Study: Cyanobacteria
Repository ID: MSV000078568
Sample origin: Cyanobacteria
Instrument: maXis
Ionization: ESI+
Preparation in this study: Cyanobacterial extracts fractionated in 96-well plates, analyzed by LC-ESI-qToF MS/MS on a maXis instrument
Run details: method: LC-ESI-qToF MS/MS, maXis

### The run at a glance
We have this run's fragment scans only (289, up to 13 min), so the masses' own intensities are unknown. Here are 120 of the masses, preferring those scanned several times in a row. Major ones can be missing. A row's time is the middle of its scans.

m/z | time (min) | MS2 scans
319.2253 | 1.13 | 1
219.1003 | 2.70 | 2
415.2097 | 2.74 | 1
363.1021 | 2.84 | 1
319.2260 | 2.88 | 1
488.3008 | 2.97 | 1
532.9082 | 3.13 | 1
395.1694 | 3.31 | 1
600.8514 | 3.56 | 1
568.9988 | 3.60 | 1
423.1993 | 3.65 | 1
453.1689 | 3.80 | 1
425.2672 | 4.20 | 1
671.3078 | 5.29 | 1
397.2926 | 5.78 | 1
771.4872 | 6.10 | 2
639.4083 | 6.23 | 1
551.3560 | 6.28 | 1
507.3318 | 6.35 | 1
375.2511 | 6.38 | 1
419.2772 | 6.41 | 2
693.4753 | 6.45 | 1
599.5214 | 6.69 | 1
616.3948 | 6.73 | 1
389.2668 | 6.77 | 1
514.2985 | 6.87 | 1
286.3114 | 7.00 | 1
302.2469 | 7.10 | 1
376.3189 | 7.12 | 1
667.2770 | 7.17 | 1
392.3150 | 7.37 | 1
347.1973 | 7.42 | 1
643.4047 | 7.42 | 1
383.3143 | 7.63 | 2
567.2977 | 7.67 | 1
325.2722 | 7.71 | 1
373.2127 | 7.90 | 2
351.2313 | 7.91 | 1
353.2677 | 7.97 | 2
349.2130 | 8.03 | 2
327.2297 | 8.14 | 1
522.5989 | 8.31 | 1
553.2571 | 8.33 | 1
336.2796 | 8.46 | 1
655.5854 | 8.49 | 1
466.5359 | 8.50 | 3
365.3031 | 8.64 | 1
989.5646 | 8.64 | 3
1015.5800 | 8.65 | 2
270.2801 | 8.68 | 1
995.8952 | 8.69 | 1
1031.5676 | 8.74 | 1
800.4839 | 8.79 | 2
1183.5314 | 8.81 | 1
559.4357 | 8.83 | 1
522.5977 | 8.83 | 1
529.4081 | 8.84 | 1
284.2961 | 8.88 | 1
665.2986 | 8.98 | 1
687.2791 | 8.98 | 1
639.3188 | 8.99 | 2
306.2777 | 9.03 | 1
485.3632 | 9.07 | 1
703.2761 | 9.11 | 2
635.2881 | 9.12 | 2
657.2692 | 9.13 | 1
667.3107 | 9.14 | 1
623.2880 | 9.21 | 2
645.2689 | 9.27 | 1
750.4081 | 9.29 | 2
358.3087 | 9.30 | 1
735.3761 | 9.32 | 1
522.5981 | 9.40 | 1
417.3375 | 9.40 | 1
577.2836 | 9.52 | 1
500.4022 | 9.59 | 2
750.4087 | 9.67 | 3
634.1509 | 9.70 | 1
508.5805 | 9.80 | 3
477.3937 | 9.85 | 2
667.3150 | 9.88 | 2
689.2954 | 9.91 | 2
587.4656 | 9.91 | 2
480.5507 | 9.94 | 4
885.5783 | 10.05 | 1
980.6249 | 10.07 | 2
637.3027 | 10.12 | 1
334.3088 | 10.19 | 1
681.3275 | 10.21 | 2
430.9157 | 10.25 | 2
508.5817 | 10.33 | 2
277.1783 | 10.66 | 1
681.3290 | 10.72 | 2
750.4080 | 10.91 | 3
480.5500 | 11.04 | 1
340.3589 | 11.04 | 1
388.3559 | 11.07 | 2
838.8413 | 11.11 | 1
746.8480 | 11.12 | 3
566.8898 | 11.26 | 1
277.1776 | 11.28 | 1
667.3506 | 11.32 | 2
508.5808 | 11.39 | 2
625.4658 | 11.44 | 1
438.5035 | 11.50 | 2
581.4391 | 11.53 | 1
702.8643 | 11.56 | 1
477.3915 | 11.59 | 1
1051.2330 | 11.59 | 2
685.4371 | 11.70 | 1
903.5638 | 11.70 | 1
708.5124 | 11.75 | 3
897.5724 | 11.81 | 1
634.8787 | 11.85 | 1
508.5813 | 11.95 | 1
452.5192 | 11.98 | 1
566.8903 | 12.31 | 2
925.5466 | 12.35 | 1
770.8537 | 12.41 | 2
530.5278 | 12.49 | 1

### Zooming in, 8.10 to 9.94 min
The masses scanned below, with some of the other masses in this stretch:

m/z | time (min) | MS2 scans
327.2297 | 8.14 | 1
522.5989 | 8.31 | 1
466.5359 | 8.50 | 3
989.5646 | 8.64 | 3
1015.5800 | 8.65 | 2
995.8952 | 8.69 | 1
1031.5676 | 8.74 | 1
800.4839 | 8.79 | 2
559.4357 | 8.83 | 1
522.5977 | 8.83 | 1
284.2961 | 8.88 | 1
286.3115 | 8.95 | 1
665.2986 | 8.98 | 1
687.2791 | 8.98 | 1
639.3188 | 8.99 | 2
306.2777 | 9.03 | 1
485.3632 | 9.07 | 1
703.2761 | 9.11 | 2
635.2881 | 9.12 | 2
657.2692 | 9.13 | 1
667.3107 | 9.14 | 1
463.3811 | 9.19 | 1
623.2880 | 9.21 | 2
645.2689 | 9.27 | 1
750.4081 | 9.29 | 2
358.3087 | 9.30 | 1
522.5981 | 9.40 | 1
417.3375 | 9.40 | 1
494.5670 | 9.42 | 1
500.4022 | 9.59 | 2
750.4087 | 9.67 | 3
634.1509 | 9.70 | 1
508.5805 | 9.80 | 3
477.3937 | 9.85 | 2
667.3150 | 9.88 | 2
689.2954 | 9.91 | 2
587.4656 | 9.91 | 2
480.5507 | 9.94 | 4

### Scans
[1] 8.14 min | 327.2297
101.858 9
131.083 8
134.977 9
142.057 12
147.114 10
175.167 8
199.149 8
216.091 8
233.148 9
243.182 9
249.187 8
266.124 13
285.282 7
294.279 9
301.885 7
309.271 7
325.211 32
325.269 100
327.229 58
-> Ion formula C20H32NaO2+; adduct and structure open. This ion alone may not settle the call. Much of the strong signal is not assigned to this ion.

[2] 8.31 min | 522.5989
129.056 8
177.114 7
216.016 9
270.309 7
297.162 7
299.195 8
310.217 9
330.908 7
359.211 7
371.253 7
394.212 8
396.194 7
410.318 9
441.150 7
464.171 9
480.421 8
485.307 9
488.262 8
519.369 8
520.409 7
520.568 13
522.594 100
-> Tentative composition C36H76N+. This scan alone may not settle the call.

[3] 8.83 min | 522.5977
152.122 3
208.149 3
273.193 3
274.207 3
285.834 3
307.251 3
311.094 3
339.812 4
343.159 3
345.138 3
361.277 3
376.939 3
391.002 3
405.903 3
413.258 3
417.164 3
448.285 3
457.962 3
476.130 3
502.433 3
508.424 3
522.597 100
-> Tentative composition C36H76N+. This scan alone may not settle the call.

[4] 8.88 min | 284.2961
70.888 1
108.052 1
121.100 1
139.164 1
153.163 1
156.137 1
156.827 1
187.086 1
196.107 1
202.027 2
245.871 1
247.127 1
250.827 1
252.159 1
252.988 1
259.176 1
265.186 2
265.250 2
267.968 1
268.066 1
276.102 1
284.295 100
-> Tentative composition C18H38NO+. This scan alone may not settle the call.

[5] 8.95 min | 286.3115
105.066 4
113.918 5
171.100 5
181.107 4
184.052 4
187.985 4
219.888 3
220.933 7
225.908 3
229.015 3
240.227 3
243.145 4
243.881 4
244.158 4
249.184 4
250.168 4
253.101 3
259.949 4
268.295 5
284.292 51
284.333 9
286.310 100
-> Ion formula C18H40NO+; adduct and structure open. This scan alone may not settle the call.

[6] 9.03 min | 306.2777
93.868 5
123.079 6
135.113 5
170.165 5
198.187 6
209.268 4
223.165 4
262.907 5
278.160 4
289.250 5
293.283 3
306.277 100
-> Tentative composition C18H37NNaO+. This ion alone may not settle the call.
Assigned peaks:
- 198.187 = C12H24NO+
- 289.250 = C18H34NaO+
- 306.277 = C18H37NNaO+ (precursor)

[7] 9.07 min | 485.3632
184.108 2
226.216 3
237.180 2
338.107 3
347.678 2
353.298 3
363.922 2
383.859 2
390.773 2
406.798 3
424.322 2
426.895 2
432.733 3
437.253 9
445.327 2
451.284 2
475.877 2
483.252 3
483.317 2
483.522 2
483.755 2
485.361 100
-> Tentative composition C29H50NaO4+. This ion alone may not settle the call.

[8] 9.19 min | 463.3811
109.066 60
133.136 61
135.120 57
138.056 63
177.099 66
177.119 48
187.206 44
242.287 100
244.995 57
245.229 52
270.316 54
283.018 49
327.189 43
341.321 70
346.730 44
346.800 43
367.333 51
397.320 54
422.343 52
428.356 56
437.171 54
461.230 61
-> Tentative composition C29H51O4+. This scan alone may not settle the call. Much of the strong signal is not assigned to this ion.

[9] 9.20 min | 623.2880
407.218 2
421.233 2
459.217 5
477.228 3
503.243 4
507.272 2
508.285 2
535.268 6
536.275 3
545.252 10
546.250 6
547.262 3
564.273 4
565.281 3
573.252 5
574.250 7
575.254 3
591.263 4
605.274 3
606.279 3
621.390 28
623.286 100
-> C36H39N4O6+; most likely C36H38N4O6 as [M+H]+. No structure assigned. Likely class: Tetrapyrroles and derivatives. This scan alone may not settle the call.
Assigned peaks:
- 477.228 = C30H29N4O2+
- 508.285 = C34H38NO3+
- 535.268 = C33H35N4O3+
- 545.252 = C34H33N4O3+
- 547.262 = C35H35N2O4+
- 565.281 = C34H37N4O4+
- 573.252 = C35H33N4O4+
- 591.263 = C35H35N4O5+
- 605.274 = C36H37N4O5+
- 623.286 = C36H39N4O6+ (precursor)

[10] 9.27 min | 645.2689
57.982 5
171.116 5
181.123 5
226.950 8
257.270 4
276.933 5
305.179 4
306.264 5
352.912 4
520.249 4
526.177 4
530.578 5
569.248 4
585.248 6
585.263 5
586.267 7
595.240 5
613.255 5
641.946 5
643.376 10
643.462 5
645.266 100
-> Elutes with scan 9, and the two masses fit one molecule, C36H38N4O6, as [M+H]+ there and [M+Na]+ here. That would make the ion C36H38N4NaO6+.

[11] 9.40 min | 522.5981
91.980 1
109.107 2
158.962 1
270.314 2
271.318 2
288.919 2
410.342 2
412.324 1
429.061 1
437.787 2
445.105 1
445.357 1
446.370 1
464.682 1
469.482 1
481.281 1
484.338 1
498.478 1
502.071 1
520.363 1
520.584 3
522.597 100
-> Tentative composition C36H76N+.

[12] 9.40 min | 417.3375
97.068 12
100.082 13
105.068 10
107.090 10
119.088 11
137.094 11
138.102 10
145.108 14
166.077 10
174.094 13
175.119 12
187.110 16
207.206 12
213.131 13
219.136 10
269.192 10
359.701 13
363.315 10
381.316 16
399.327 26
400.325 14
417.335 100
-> Tentative composition C27H45O3+.

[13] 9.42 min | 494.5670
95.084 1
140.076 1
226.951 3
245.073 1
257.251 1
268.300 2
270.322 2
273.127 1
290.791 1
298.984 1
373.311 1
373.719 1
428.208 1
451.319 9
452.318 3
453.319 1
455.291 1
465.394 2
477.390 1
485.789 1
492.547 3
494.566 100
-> Tentative composition C34H72N+. This scan alone may not settle the call.

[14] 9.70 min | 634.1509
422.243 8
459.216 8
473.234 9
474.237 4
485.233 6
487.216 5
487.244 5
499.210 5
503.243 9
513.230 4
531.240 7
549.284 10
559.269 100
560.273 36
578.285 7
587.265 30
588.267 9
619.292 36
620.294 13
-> Tentative composition C27H30NaO16+. The selected precursor is its M+1 isotope peak.

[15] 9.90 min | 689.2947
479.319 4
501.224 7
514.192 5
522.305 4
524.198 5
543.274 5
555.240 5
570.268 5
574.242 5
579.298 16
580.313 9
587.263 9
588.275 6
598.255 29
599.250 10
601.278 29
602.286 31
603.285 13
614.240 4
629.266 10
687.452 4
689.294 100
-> C38H42N4NaO7+; most likely C38H42N4O7 as [M+Na]+. No structure assigned. This ion alone may not settle the call.
Assigned peaks:
- 580.313 = C36H42N3O4+
- 689.294 = C38H42N4NaO7+ (precursor)

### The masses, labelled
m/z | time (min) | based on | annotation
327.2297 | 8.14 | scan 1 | probably C20H32NaO2+ (the spectrum may be mixed)
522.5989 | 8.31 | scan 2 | tentatively C36H76N+
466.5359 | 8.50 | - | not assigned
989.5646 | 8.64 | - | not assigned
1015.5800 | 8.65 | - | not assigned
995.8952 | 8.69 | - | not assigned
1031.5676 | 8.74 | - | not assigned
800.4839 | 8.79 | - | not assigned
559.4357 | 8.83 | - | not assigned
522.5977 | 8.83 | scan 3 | tentatively C36H76N+
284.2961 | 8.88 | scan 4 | tentatively C18H38NO+
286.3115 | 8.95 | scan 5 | probably C18H40NO+
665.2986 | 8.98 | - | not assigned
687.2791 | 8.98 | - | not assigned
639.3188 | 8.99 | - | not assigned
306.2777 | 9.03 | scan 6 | tentatively C18H37NNaO+
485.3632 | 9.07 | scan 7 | tentatively C29H50NaO4+
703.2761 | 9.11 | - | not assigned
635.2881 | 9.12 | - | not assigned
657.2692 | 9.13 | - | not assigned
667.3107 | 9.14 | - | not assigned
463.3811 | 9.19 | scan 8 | tentatively C29H51O4+ (the spectrum may be mixed)
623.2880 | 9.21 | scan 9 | probably C36H38N4O6 [M+H]+
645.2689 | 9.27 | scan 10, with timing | probably [M+Na]+ of the molecule that gives 623.2880 (C36H38N4O6)
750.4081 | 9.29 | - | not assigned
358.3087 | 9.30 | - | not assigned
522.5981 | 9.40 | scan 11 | tentatively C36H76N+
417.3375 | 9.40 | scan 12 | tentatively C27H45O3+
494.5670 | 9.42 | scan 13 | tentatively C34H72N+
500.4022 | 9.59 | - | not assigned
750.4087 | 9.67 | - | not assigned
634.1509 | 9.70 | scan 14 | perhaps an isotope peak of C27H30NaO16+
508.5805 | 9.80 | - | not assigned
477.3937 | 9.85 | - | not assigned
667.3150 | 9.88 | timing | probably [M+H]+ of the molecule that gives 689.2954 (C38H42N4O7)
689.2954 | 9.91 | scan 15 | probably C38H42N4O7 [M+Na]+
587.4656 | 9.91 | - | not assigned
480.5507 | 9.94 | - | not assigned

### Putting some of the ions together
- At 9.21 min, 2 masses probably come from one molecule, C36H38N4O6: 623.2880 [M+H]+ and 645.2689 [M+Na]+.
- At 9.91 min, 2 masses probably come from one molecule, C38H42N4O7: 689.2954 [M+Na]+ and 667.3150 [M+H]+.